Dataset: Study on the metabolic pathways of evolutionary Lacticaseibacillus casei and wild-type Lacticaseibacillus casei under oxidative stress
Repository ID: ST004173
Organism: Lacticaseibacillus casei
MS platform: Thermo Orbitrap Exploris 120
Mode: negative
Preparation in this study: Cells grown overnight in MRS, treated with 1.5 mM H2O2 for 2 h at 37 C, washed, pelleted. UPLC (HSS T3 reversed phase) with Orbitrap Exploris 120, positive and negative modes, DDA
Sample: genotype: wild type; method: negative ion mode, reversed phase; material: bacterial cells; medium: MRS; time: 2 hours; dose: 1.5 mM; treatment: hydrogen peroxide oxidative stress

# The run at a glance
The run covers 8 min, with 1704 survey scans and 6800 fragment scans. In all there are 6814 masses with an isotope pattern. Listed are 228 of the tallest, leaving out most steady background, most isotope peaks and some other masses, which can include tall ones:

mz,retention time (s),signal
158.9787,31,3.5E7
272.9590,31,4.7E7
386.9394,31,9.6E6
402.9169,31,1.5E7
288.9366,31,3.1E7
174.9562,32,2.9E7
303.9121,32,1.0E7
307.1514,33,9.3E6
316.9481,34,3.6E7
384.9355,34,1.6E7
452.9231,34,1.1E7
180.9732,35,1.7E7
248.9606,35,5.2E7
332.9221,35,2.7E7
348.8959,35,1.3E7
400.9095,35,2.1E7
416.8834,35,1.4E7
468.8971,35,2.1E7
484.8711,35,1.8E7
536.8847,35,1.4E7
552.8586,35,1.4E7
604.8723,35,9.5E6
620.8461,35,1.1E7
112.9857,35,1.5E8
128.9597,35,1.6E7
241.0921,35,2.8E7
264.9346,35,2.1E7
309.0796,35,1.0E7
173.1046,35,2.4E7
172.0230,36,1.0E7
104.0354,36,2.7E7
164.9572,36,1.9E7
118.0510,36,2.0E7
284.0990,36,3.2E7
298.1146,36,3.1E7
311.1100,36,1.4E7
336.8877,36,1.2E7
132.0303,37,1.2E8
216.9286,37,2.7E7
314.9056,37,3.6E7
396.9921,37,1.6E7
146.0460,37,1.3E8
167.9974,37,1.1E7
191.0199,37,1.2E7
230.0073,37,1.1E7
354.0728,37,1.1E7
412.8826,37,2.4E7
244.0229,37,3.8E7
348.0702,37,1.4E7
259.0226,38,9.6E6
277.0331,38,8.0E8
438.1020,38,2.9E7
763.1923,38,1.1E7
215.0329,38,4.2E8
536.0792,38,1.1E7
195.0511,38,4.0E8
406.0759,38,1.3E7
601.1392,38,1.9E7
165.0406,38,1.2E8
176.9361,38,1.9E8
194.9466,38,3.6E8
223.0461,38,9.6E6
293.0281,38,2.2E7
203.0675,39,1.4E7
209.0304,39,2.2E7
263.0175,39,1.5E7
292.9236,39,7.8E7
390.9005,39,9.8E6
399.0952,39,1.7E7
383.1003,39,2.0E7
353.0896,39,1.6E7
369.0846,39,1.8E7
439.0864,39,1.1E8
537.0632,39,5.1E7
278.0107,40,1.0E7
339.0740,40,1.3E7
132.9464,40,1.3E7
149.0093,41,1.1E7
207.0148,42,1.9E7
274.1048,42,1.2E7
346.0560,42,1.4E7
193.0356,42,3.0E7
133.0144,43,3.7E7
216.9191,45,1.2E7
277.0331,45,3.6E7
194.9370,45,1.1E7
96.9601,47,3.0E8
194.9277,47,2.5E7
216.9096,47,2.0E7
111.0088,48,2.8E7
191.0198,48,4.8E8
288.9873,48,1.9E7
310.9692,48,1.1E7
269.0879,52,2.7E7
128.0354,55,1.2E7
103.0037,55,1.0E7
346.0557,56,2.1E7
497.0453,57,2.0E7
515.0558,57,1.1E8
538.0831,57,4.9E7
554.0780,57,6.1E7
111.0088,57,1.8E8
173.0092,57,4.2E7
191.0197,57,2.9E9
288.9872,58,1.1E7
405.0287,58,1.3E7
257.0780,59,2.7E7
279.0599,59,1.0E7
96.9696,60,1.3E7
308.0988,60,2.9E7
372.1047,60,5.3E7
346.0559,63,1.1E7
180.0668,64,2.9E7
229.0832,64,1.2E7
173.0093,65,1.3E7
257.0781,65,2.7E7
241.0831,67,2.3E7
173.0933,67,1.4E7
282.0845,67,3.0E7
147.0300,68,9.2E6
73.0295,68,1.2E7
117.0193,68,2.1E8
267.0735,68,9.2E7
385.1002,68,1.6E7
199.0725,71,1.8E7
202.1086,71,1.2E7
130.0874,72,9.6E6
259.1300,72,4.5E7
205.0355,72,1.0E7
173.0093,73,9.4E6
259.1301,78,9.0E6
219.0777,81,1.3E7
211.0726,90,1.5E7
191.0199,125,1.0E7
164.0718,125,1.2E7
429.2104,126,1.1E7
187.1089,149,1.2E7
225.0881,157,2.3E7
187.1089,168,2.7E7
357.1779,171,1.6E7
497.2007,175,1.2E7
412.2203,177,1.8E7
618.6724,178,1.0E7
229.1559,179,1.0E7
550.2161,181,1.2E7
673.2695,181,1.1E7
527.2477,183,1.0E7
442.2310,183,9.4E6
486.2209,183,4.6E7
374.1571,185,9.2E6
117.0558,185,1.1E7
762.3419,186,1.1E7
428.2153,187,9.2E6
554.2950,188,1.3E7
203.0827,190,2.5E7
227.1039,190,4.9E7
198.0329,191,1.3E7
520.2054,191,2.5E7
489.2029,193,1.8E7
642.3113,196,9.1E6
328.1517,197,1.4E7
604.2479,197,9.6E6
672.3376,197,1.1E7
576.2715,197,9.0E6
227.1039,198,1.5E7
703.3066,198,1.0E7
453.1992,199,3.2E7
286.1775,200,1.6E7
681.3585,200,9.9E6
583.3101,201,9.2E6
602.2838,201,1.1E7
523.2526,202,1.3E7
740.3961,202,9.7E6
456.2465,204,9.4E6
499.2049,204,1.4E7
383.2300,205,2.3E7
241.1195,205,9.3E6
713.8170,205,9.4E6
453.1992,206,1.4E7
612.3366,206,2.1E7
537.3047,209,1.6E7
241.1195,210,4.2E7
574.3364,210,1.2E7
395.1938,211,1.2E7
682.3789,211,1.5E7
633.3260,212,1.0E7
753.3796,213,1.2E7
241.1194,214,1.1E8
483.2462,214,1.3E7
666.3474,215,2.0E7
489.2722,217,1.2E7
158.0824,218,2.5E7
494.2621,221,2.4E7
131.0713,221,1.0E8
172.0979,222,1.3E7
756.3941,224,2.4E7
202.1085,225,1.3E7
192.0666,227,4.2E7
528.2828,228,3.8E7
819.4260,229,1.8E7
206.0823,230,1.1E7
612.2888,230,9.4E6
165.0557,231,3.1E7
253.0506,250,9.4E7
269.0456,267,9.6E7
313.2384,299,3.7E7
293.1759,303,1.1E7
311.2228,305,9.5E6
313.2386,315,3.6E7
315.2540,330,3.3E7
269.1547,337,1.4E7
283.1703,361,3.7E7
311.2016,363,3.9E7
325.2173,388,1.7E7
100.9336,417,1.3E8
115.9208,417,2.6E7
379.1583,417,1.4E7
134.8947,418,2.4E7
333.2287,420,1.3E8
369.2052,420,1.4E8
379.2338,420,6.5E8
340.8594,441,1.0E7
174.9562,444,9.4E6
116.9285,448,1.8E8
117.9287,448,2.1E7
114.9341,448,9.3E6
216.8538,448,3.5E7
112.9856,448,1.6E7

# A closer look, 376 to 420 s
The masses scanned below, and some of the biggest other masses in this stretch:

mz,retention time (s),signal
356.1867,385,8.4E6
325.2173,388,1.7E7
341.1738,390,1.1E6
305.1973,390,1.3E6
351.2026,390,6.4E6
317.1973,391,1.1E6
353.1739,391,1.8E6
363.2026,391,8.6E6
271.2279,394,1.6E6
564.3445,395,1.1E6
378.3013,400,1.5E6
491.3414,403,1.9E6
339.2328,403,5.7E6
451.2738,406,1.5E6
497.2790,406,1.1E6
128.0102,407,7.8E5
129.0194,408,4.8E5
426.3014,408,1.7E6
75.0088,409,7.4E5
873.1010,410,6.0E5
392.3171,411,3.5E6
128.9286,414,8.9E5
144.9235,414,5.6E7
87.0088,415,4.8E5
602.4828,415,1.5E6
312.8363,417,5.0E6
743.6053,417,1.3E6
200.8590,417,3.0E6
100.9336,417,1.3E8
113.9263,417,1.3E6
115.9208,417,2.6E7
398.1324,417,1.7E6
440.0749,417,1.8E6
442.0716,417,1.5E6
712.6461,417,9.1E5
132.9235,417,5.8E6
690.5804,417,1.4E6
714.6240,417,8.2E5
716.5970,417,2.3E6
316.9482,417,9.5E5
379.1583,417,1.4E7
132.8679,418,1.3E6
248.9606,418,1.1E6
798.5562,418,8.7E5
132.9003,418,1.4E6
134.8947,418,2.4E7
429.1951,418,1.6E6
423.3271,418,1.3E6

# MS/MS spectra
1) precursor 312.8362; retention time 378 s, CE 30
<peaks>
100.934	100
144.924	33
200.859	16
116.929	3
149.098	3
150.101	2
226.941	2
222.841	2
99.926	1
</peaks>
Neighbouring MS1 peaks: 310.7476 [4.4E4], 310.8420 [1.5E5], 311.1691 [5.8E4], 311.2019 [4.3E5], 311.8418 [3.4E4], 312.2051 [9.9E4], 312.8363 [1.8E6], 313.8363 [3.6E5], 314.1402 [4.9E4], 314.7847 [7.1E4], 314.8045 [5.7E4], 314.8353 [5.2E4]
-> Reads as inorganic or metal-containing ion. (p = 0.80)

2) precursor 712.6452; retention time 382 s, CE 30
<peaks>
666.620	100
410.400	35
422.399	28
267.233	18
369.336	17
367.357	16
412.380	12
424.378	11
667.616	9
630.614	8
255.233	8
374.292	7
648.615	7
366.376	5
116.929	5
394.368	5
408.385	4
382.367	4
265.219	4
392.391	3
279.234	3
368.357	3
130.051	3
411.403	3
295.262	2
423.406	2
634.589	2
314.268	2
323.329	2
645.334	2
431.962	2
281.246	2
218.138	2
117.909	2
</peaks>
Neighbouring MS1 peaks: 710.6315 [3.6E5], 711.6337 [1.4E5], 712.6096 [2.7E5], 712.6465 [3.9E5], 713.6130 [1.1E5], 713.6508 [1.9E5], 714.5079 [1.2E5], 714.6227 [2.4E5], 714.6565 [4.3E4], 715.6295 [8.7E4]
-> The ion is C43H86NO6-.

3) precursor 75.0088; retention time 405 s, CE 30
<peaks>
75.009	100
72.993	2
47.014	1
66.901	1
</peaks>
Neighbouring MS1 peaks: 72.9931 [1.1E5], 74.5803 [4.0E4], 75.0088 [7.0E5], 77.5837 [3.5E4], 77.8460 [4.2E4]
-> C2H3O3-; most likely C2H4O3 as [M-H]-. No structure assigned.

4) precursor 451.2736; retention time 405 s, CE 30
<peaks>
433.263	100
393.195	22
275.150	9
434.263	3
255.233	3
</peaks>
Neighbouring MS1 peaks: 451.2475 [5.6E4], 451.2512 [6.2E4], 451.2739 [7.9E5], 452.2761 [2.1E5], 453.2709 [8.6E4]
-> Formula candidates: C22H43O7S- 0.64. If right, neutral C22H44O7S, [M-H]-. If C22H43O7S-: fragments: 433.263 C22H41O6S-, 393.195 C18H33O7S-, 275.150 C13H23O6-. Mass differences fit H2O to 433.263.

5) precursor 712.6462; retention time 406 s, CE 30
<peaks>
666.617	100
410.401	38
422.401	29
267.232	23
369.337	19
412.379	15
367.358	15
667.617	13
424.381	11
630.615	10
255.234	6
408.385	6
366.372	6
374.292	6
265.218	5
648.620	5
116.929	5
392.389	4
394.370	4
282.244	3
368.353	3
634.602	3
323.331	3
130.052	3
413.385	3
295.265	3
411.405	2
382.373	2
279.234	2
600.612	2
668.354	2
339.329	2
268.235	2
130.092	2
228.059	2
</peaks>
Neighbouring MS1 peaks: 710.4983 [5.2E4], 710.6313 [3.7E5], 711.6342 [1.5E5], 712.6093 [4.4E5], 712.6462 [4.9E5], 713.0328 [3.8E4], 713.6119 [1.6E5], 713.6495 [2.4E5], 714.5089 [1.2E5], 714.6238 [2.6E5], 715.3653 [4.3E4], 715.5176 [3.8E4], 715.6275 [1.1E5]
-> Lipid Cer 42:0;O3 (C42H85NO4, [M+HCOO]-); chains and positions are not fixed. (p = 0.91).
Peak formulas, by exact mass: 424.381 = C26H50NO3-; 422.401 = C27H52NO2-; 412.379 = C25H50NO3-; 410.401 = C26H52NO2-; 408.385 = C26H50NO2-; 374.292 = C20H40NO5-; 369.337 = C23H45O3-; 367.358 = C24H47O2-; 267.232 = C17H31O2-; 265.218 = C17H29O2-; 255.234 = C16H31O2-

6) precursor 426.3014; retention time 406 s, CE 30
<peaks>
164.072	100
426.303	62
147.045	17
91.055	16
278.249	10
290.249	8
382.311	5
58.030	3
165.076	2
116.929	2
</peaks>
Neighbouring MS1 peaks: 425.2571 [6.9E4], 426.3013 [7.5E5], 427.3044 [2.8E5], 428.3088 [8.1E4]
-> A weak lead: FA 18:2 amide of phenylalanine, C27H41NO3, [M-H]-. (p = 0.60).
Peak formulas, by exact mass: 426.303 = C27H40NO3- (precursor); 382.311 = C26H40NO- (CO2 lost); 290.249 = C19H32NO-; 278.249 = C18H32NO-; 164.072 = C9H10NO2-; 147.045 = C9H7O2-; 91.055 = C7H7-

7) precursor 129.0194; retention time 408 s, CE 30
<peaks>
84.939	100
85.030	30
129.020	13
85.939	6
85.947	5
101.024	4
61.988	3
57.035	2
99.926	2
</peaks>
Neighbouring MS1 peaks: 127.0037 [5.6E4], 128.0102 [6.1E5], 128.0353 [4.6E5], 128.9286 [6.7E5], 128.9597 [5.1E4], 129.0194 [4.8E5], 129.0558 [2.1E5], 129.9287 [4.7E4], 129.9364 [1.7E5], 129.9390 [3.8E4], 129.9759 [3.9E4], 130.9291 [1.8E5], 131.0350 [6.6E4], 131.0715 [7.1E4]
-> C5H5O4-; most likely C5H6O4 as [M-H]-. No structure assigned. Some main peaks are unassigned, so the spectrum may be mixed. The spectrum may be mixed.

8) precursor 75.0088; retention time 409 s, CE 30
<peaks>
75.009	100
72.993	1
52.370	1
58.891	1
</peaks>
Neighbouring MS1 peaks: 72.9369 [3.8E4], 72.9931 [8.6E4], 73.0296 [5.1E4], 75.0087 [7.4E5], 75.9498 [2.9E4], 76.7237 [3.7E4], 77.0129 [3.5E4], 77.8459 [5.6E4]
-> The ion is C2H3O3-. This scan alone may not settle the call.

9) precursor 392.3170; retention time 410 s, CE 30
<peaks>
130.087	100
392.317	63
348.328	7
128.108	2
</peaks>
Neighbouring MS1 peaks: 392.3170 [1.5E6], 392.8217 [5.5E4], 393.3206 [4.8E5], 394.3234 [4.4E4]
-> Probably FA 18:2 amide of leucine, C24H43NO3, as [M-H]-. (p = 0.78).
Peak formulas, by exact mass: 392.317 = C24H42NO3- (precursor); 348.328 = C23H42NO- (CO2 lost); 130.087 = C6H12NO2-

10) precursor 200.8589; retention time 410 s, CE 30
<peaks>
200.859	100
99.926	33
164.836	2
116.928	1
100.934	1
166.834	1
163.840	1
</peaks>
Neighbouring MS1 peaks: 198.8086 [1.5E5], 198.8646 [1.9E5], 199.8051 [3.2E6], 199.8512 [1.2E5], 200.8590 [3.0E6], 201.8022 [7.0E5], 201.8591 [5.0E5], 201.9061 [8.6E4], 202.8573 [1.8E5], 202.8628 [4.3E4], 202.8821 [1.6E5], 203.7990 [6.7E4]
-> Reads as inorganic or metal-containing ion. (p = 0.80)

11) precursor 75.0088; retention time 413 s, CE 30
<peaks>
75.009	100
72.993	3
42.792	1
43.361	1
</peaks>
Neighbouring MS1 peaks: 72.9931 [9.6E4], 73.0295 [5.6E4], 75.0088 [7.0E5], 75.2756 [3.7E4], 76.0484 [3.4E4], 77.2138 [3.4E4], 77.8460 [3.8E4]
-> The ion is C2H3O3-. This scan alone may not settle the call.

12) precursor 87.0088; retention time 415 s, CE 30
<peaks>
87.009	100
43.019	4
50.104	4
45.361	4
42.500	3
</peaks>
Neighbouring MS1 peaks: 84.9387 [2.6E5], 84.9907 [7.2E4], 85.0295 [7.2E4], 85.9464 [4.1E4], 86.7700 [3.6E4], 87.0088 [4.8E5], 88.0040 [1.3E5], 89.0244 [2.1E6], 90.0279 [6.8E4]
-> The ion is C3H3O3-. This scan alone may not settle the call.

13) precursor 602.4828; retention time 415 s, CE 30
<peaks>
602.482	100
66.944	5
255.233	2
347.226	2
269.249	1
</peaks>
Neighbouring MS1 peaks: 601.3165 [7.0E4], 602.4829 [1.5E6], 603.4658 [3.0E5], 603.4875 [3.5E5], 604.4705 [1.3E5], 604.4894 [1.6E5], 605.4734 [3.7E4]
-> Best ion formula, uncertain: C34H68NO5S-.

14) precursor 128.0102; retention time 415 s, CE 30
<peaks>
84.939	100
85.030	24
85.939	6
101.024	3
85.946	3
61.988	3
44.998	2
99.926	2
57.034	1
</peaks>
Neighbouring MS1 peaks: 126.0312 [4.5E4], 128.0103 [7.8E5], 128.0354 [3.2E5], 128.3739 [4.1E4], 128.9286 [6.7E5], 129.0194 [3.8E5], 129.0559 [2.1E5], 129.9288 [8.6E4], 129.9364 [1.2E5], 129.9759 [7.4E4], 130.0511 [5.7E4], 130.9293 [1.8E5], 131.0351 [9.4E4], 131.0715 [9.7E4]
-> C3H2N3O3-; most likely C3H3N3O3 as [M-H]-. No structure assigned. Some main peaks are unassigned, so the spectrum may be mixed.

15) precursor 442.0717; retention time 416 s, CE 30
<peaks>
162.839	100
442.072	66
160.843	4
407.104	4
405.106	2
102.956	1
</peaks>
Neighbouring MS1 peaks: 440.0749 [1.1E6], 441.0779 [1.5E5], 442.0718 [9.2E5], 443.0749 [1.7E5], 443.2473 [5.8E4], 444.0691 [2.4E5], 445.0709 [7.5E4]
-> Reads as inorganic or metal-containing ion. (p = 0.80)

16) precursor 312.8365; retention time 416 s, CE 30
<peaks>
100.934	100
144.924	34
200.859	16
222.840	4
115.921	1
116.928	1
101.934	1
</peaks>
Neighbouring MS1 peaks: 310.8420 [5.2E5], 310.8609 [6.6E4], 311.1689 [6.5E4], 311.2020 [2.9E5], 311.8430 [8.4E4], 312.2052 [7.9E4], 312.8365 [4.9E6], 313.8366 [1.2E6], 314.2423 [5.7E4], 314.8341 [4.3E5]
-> Reads as inorganic or metal-containing ion. (p = 0.80)

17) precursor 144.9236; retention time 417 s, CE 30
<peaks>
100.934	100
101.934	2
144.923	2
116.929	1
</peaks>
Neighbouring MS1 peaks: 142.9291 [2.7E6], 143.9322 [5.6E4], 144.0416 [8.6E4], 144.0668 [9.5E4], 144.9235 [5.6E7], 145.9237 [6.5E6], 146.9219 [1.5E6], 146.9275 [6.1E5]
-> Reads as inorganic or metal-containing ion. This scan alone may not settle the call. (p = 0.77)

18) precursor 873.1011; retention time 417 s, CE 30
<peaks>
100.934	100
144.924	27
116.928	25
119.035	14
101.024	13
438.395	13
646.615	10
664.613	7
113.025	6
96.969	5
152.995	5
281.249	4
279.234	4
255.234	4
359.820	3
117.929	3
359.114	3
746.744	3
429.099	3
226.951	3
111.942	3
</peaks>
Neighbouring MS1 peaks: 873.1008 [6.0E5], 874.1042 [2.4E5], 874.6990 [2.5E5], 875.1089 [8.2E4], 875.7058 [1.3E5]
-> Low-mass fragments fit 119.035 C4H7O4-, 101.024 C4H5O3-.

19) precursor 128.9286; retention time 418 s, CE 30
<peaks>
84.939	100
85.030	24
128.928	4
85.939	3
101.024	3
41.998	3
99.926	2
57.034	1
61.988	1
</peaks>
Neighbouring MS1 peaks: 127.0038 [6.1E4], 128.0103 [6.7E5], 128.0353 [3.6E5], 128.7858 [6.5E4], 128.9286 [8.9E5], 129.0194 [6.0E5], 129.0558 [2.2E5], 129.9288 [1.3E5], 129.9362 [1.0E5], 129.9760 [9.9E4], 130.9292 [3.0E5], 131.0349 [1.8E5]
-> Reads as inorganic or metal-containing ion. (p = 0.80)

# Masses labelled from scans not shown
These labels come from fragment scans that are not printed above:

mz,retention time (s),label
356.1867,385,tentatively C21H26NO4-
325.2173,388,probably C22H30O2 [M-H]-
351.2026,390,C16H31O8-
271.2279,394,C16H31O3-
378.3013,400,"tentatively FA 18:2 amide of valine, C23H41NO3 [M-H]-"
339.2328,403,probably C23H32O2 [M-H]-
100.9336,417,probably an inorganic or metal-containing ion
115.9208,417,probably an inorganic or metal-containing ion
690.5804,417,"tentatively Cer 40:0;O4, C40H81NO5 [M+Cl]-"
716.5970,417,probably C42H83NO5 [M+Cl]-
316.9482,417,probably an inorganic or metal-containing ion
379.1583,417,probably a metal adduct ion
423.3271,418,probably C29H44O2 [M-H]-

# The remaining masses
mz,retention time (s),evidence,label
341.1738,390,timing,probably [M+Cl]- of the molecule that gives 351.2026 (C15H30O6)
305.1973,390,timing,probably [M-H]- of the molecule that gives 351.2026 (C15H30O6)
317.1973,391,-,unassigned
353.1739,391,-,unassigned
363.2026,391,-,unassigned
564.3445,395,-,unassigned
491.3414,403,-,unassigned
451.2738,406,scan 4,unassigned
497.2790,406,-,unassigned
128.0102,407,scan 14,probably C3H3N3O3 [M-H]- (the spectrum may be mixed)
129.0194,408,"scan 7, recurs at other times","probably C5H6O4 [M-H]- (the spectrum may be mixed) (perhaps background, or a peak's tail)"
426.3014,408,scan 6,"tentatively FA 18:2 amide of phenylalanine, C27H41NO3 [M-H]-"
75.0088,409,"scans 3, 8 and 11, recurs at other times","probably C2H4O3 [M-H]- (perhaps background, or a peak's tail)"
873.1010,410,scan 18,unassigned
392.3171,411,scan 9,"likely FA 18:2 amide of leucine, C24H43NO3 [M-H]-"
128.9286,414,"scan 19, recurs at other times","probably an inorganic or metal-containing ion (perhaps background, or a peak's tail)"
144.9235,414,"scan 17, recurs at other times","probably an inorganic or metal-containing ion (perhaps background, or a peak's tail)"
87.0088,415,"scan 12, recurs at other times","probably C3H3O3- (perhaps background, or a peak's tail)"
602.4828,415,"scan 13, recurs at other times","tentatively C34H68NO5S- (perhaps background, or a peak's tail)"
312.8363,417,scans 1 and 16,probably an inorganic or metal-containing ion
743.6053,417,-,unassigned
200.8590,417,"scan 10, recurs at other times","probably an inorganic or metal-containing ion (perhaps background, or a peak's tail)"
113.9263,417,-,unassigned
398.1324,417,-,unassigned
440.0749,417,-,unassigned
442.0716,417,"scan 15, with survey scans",probably an isotope peak of 440.0749
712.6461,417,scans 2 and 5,"Cer 42:0;O3, C42H85NO4 [M+HCOO]-"
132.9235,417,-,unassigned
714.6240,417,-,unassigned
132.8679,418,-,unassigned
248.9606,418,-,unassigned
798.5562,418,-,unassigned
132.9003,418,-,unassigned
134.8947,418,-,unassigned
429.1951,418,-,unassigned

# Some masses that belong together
- At 390 s, 3 masses probably come from one molecule, C15H30O6: 351.2026 [M+HCOO]-, 305.1973 [M-H]- and 341.1738 [M+Cl]-.